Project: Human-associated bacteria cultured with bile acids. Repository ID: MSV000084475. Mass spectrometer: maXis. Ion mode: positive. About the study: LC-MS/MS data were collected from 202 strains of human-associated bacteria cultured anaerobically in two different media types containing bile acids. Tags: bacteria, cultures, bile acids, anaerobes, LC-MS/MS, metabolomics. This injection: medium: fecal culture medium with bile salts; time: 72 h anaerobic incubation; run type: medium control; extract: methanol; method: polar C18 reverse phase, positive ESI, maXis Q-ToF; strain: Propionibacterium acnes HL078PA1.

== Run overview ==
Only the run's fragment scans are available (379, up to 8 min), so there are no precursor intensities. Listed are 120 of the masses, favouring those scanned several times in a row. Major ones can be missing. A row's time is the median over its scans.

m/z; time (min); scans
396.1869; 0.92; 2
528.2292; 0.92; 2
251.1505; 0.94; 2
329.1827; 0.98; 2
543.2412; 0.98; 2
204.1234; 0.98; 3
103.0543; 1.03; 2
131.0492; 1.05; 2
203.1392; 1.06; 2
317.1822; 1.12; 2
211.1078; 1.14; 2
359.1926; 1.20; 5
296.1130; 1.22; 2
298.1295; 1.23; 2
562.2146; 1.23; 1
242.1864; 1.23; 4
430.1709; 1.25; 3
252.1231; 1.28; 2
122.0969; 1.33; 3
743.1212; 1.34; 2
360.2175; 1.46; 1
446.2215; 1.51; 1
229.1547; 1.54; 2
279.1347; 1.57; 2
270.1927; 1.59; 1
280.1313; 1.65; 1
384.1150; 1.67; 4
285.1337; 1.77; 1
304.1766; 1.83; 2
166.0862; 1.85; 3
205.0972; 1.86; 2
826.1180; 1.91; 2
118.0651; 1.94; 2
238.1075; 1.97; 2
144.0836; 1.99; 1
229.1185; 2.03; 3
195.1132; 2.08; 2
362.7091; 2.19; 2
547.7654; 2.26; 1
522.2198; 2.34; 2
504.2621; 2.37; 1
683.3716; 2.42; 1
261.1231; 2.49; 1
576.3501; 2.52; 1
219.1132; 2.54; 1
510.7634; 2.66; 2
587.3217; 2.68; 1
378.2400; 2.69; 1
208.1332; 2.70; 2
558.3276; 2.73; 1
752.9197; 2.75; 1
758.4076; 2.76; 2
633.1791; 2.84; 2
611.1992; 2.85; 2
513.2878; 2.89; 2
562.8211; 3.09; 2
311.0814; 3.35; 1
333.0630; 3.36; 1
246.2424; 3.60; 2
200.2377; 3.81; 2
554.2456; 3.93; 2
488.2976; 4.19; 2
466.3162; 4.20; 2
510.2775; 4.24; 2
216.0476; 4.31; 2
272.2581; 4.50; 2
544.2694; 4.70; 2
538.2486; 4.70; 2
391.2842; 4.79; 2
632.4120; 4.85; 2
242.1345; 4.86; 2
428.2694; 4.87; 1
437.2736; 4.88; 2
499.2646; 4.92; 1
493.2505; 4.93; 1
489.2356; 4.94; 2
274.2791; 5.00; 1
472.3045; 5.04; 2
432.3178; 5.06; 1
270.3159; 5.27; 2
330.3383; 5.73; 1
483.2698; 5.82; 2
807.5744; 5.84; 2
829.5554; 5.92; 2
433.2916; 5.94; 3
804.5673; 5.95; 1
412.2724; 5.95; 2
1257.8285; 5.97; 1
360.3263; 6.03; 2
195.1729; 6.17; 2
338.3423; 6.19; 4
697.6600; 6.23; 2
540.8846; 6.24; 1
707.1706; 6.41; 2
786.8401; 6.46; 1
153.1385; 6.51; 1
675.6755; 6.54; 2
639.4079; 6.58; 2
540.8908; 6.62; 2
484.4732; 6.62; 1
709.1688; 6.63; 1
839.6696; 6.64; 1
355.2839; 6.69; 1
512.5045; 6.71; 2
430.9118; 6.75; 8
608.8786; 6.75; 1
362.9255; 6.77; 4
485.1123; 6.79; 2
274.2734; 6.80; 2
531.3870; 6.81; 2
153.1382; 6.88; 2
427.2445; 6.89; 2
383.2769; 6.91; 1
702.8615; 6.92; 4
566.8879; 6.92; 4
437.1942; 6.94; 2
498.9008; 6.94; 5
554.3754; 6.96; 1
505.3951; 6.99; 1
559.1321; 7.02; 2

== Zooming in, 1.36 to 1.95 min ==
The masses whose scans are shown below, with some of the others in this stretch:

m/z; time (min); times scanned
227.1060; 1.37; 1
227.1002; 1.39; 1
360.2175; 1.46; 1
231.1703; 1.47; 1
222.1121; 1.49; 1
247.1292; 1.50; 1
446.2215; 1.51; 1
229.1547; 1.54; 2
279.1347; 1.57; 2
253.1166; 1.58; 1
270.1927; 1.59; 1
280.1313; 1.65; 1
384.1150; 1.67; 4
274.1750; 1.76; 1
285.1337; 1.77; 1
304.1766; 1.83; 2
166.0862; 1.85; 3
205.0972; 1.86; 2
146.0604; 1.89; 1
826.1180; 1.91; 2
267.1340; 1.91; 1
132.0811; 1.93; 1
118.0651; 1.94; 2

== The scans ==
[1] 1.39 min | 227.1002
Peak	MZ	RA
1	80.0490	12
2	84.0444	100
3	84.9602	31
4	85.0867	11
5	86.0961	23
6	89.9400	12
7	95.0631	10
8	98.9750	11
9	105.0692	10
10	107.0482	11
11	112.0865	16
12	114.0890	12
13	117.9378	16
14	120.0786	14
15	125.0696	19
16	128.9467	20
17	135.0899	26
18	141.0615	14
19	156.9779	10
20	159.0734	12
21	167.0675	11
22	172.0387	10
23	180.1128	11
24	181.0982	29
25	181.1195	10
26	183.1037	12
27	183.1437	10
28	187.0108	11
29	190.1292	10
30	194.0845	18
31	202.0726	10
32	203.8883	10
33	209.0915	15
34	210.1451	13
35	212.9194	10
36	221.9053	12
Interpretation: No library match. No formula scored well. Fragments with one fitting formula: 86.0961 C5H12N+, 84.0444 C4H6NO+, 80.0490 C5H6N+. Commonly read as 86.0961 (leucine or isoleucine immonium), 84.0444 (glutamate or glutamine fragment), though other structures fit.

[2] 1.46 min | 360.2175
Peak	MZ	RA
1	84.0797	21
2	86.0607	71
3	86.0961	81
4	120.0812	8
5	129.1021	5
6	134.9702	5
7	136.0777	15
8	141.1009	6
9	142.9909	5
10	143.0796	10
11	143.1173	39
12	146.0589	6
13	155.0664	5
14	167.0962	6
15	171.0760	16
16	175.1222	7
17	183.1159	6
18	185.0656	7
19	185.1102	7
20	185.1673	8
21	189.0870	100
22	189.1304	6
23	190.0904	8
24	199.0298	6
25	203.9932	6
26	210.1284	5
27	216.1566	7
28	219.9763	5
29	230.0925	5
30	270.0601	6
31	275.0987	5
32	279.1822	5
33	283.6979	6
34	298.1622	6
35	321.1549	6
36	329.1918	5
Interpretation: Tentative composition C21H30NO4+. A better scan would help confirm this.

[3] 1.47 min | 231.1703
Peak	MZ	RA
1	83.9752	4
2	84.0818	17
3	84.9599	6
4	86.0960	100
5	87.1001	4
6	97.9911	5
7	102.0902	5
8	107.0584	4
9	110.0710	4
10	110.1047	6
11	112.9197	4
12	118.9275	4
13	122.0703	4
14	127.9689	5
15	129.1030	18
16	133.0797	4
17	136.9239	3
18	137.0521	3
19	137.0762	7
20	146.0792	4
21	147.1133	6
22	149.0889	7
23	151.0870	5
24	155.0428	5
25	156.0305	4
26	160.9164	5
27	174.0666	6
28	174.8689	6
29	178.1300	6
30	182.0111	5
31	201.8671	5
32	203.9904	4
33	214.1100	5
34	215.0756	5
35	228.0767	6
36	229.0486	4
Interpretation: C11H23N2O3+; most likely C11H22N2O3 as [M+H]+. No structure assigned. Estimated probability 0.81. Class: Carboxylic acids and derivatives.
Peak assignments: 151.0870 C8H11N2O+; 147.1133 C6H15N2O2+; 129.1030 C6H13N2O+; 86.0960 C5H12N+; 84.0818 C5H10N+

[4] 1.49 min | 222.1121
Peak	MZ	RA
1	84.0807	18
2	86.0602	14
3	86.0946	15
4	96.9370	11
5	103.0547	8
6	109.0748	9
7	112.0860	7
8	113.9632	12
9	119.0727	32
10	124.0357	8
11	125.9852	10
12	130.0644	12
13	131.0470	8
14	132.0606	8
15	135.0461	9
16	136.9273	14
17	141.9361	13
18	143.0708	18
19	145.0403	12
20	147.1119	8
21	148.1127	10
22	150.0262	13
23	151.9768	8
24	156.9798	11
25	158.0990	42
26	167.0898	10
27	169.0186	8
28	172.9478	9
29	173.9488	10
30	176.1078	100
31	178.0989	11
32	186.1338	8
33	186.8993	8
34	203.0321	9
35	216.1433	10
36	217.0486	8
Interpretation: C12H16NO3+; most likely C12H15NO3 as [M+H]+. No structure assigned. Estimated probability 0.79.
Peak assignments: 178.0989 C11H14O2+•; 176.1078 C11H14NO+; 148.1127 C10H14N+; 143.0708 C7H11O3+; 130.0644 C9H8N+; 119.0727 C8H9N+•; 103.0547 C8H7+; 86.0602 C4H8NO+; 84.0807 C5H10N+

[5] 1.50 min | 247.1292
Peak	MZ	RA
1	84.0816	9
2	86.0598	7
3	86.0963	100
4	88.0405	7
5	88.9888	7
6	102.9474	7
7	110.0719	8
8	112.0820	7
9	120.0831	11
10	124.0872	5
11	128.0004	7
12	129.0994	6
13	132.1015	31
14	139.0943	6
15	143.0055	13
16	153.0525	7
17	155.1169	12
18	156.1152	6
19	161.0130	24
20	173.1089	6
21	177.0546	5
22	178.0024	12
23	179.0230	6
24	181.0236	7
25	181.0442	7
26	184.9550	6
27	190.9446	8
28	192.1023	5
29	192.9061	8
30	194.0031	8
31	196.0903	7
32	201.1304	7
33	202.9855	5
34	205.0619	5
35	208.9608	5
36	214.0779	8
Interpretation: Composition C10H19N2O5+; not identified further. A better scan would help confirm this. Estimated probability 0.96.
Peak assignments: 132.1015 C6H14NO2+; 86.0963 C5H12N+; 86.0598 C4H8NO+; 84.0816 C5H10N+
Ranked candidates for C10H18N2O5 [M+H]+: aspartylleucine, CC(C)CC(NC(=O)C(N)CC(=O)O)C(=O)O, p=13%; Asp-Ile, CCC(C)C(NC(=O)C(N)CC(=O)O)C(=O)O, p=6%; beta-Aspartylleucine, CC(C)CC(NC(=O)CC(N)C(=O)O)C(=O)O, p=5%; Leu-Asp, CC(C)CC(N)C(=O)NC(CC(=O)O)C(=O)O, p=4%; beta-Asp-Ile, CCC(C)C(NC(=O)CC(N)C(=O)O)C(=O)O, p=3%; something else, p=69%

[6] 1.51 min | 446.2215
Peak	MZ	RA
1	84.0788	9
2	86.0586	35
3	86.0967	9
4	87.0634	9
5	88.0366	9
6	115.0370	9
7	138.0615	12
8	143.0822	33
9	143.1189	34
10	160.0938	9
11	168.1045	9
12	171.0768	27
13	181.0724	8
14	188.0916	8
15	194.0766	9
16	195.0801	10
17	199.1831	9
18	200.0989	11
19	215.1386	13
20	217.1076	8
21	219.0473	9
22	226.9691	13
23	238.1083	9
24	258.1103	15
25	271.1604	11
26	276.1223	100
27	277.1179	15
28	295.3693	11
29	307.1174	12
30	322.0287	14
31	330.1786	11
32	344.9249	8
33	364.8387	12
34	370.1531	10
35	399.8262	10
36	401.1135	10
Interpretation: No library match. No formula scored well. Fragments with one fitting formula: 143.1189 C7H15N2O+, 86.0967 C5H12N+.

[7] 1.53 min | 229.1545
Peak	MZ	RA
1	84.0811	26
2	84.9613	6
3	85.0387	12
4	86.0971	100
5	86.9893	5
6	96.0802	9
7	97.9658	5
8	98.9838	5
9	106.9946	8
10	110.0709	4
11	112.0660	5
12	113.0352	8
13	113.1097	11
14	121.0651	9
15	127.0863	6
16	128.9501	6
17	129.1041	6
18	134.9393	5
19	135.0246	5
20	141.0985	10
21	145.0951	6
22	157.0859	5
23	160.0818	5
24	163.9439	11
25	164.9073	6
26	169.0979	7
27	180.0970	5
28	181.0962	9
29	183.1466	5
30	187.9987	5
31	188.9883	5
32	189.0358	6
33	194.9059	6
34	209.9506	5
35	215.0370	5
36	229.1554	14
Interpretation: Tentative composition C11H21N2O3+. Estimated probability 0.80.
Peak assignments: 229.1554 precursor; 169.0979 C8H13N2O2+; 157.0859 C8H13O3+; 127.0863 C6H11N2O+; 121.0651 C8H9O+; 113.0352 C4H5N2O2+; 96.0802 C6H10N+; 86.0971 C5H12N+; 84.0811 C5H10N+

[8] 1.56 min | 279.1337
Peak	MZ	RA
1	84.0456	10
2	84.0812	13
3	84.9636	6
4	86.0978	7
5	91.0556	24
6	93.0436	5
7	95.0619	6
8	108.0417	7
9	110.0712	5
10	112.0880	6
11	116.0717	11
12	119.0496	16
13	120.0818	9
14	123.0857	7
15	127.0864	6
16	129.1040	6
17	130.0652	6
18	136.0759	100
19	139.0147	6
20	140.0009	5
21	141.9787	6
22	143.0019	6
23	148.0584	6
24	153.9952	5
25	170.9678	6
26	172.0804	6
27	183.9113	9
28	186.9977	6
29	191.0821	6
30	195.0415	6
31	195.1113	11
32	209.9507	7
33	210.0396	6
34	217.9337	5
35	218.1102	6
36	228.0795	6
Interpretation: C14H19N2O4+; most likely C14H18N2O4 as [M+H]+. No structure assigned. Estimated probability 0.88.
Peak assignments: 195.0415 C8H7N2O4+; 191.0821 C10H11N2O2+; 139.0147 C5H3N2O3+; 136.0759 C8H10NO+; 130.0652 C9H8N+; 127.0864 C6H11N2O+; 120.0818 C8H10N+; 119.0496 C8H7O+; 116.0717 C5H10NO2+; 84.0812 C5H10N+

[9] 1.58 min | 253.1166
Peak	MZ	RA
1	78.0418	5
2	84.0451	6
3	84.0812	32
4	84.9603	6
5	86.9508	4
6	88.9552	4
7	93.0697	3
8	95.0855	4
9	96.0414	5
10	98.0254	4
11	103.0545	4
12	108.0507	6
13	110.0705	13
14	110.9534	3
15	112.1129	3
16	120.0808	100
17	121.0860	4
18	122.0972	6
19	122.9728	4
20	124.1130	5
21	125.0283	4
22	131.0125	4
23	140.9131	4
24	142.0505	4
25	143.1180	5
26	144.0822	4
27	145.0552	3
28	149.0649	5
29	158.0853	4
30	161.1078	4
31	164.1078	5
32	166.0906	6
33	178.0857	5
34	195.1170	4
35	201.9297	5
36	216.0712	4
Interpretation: [M+H]+ of C12H16N2O4; a weak lead is Ser-phe, NC(CO)C(=O)NC(Cc1ccccc1)C(=O)O or something close to it. A better scan would help confirm this. Estimated probability 0.61.
Peak assignments: 178.0857 C10H12NO2+; 164.1078 C10H14NO+; 161.1078 C10H13N2+; 142.0505 C6H8NO3+; 124.1130 C8H14N+; 122.0972 C8H12N+; 120.0808 C8H10N+; 95.0855 C7H11+; 84.0812 C5H10N+; 84.0451 C4H6NO+
Ranked candidates for C12H16N2O4 [M+H]+: Ser-phe, NC(CO)C(=O)NC(Cc1ccccc1)C(=O)O, p=8%; H-Phe-Ser-OH, NC(Cc1ccccc1)C(=O)NC(CO)C(=O)O, p=4%; something else, p=88%

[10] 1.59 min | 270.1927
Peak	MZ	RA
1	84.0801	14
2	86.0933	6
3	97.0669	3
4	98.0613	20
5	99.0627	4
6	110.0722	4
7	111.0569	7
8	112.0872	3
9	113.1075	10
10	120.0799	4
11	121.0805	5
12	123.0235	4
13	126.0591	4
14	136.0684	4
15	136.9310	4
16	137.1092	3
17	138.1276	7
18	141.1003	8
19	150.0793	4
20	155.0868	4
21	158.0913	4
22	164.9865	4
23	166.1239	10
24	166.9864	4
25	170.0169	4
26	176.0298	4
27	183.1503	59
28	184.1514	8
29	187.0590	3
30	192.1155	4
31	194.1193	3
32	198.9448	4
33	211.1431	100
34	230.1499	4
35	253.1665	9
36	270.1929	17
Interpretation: [M+H]+ of C12H23N5O2; a weak lead is cyclo(L-Leu-Arg), CC(C)CC1NC(=O)C(CCCNC(=N)N)NC1=O or something close to it. Estimated probability 0.58.
Peak assignments: 270.1929 precursor; 253.1665 C12H21N4O2+; 211.1431 C9H17N5O+•; 183.1503 C10H19N2O+; 138.1276 C9H16N+; 113.1075 C6H13N2+; 84.0801 C5H10N+

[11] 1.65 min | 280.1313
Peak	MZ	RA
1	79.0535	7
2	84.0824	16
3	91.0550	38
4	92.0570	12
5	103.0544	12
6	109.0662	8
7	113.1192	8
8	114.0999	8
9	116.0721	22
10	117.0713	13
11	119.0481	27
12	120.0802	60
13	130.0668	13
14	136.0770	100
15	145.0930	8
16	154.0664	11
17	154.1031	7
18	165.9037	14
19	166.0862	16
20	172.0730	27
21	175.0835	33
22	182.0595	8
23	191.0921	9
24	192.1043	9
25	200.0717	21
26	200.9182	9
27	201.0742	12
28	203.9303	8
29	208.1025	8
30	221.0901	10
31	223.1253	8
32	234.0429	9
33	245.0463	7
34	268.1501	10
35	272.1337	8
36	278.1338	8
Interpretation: Tentative composition C18H18NO2+. A better scan would help confirm this.

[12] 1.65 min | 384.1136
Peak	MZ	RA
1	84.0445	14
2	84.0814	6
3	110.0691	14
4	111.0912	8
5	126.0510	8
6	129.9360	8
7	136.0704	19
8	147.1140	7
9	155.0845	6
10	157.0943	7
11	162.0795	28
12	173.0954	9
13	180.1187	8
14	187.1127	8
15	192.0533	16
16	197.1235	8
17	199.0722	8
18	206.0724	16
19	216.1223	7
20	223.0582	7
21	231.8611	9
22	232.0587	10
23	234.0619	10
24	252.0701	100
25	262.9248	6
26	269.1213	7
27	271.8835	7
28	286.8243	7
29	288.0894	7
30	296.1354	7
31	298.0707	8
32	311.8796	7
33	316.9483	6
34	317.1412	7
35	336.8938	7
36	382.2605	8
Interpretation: [M+H]+ of C14H17N5O8; probably S-N6-succinyladenosine, O=C(O)CC(Nc1ncnc2c1ncn2C1OC(CO)C(O)C1O)C(=O)O or a near isomer. Estimated probability 0.74.
Peak assignments: 296.1354 C12H18N5O4+; 206.0724 C13H8N3+; 199.0722 C8H11N2O4+; 192.0533 C9H8N2O3+•; 162.0795 C9H10N2O+•; 111.0912 C6H11N2+; 84.0814 C5H10N+; 84.0445 C4H6NO+
Ranked candidates for C14H17N5O8 [M+H]+: S-N6-succinyladenosine, O=C(O)CC(Nc1ncnc2c1ncn2C1OC(CO)C(O)C1O)C(=O)O, p=45%; something else, p=55%

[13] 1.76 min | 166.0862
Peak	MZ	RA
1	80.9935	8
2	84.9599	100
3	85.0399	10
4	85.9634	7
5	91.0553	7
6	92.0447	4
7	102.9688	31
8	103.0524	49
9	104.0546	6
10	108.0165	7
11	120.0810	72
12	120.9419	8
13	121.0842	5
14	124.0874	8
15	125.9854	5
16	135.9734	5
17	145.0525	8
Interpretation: Composition C9H12NO2+; not identified further. A better scan would help confirm this. Much of the strong signal is not assigned to this ion.

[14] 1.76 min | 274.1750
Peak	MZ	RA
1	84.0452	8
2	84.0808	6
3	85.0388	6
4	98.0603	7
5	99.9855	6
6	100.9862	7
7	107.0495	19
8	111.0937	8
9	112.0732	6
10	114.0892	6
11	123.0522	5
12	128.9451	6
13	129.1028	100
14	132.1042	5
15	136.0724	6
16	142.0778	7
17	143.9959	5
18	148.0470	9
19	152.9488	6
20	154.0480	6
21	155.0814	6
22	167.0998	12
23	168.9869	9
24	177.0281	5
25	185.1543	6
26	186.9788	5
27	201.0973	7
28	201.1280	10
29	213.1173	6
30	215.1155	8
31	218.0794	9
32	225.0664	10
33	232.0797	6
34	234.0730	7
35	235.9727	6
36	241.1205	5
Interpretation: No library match. No formula scored well. Fragments with one fitting formula: 129.1028 C6H13N2O+, 98.0603 C5H8NO+, 85.0388 C3H5N2O+, 84.0808 C5H10N+, 84.0452 C4H6NO+.

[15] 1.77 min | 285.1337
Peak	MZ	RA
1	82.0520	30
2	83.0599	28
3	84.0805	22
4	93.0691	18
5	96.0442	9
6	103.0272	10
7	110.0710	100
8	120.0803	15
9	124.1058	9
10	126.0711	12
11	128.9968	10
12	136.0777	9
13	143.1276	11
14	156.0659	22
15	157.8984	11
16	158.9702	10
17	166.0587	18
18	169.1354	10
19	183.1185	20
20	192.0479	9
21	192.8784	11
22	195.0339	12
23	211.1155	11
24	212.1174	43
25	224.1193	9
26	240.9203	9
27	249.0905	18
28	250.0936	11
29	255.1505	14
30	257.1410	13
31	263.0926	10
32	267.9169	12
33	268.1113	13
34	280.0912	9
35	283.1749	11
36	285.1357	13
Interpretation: C15H17N4O2+; most likely C15H16N4O2 as [M+H]+. No structure assigned. A better scan would help confirm this. Estimated probability 0.74.
Peak assignments: 285.1357 precursor; 257.1410 C14H17N4O+; 249.0905 C15H11N3O+•; 224.1193 C14H14N3+; 212.1174 C13H14N3+; 120.0803 C8H10N+; 110.0710 C5H8N3+; 96.0442 C5H6NO+; 93.0691 C7H9+; 84.0805 C5H10N+; 83.0599 C4H7N2+
Ranked candidates for C15H16N4O2 [M+H]+: CYCLO(-HIS-PHE), O=C1NC(Cc2cnc[nH]2)C(=O)NC1Cc1ccccc1, p=15%; something else, p=85%

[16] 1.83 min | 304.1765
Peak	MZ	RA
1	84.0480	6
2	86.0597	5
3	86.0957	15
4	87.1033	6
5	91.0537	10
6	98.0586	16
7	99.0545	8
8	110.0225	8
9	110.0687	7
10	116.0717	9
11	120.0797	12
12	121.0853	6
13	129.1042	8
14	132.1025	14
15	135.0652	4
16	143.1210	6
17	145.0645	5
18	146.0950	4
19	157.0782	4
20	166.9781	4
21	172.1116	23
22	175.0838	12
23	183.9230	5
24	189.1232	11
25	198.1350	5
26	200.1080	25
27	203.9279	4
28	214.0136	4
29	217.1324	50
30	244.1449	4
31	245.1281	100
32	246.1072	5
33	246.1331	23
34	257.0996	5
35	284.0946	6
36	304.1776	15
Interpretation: [M+H]+ of C15H21N5O2; probably N=C(N)NCCCC1NC(=O)C(Cc2ccccc2)NC1=O or a near isomer. Estimated probability 0.73.
Peak assignments: 304.1776 precursor; 245.1281 C14H17N2O2+; 244.1449 C14H18N3O+; 217.1324 C11H15N5+•; 200.1080 C13H14NO+; 198.1350 C8H16N5O+; 172.1116 C12H14N+; 145.0645 C10H9O+; 132.1025 C6H14NO2+; 116.0717 C5H10NO2+; 91.0537 C7H7+; 86.0957 C5H12N+; 86.0597 C4H8NO+

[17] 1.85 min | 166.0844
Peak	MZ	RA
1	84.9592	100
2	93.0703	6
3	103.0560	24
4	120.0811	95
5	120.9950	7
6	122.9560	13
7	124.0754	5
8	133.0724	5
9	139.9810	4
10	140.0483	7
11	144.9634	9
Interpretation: Tentative composition C9H12NO2+. Much of the strong signal is not assigned to this ion.

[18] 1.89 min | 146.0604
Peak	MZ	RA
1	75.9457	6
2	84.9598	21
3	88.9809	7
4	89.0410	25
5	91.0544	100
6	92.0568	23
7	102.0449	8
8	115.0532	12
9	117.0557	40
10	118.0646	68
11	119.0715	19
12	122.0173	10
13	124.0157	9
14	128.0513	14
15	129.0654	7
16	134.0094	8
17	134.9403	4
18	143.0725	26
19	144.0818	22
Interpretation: Composition C9H8NO+; not identified further. A better scan would help confirm this.

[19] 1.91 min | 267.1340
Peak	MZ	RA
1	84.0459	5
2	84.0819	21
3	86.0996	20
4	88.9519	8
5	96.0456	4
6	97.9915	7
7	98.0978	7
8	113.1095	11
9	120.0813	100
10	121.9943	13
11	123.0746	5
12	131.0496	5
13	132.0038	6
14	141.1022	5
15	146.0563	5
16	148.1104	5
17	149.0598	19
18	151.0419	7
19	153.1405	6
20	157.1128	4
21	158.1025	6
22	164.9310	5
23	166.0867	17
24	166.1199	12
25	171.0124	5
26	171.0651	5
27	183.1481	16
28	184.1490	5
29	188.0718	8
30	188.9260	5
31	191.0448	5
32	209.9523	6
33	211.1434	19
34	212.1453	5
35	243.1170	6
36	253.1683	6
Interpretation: Tentative composition C13H19N2O4+. Estimated probability 0.66. Class: Carboxylic acids and derivatives.
Peak assignments: 211.1434 C11H19N2O2+; 188.0718 C11H10NO2+; 171.0651 C8H11O4+; 166.0867 C9H12NO2+; 149.0598 C9H9O2+; 141.1022 C7H13N2O+; 131.0496 C9H7O+; 120.0813 C8H10N+

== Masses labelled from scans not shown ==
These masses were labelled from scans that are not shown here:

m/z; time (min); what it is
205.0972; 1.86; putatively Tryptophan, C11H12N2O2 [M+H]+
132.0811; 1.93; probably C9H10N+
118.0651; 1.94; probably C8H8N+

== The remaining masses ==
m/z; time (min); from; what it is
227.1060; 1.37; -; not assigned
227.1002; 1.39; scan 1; not assigned
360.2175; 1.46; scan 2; tentatively C21H30NO4+
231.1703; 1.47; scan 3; probably C11H22N2O3 [M+H]+
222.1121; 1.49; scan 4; probably C12H15NO3 [M+H]+
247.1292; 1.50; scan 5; probably C10H19N2O5+
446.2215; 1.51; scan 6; not assigned
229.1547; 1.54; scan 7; tentatively C11H21N2O3+
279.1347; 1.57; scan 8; probably C14H18N2O4 [M+H]+
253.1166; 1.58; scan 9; tentatively Ser-phe or an isomer, C12H16N2O4 [M+H]+
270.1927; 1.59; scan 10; tentatively cyclo(L-Leu-Arg) or an isomer, C12H23N5O2 [M+H]+
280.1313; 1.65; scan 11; tentatively C18H18NO2+
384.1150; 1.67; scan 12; likely S-N6-succinyladenosine or an isomer, C14H17N5O8 [M+H]+
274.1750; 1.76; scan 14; not assigned
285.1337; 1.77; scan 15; probably C15H16N4O2 [M+H]+
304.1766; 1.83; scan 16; likely N=C(N)NCCCC1NC(=O)C(Cc2ccccc2)NC1=O or an isomer, C15H21N5O2 [M+H]+
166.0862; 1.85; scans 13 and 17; probably C9H12NO2+ (the spectrum may be mixed)
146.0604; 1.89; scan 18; probably C9H8NO+
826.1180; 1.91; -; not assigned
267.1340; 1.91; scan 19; tentatively C13H19N2O4+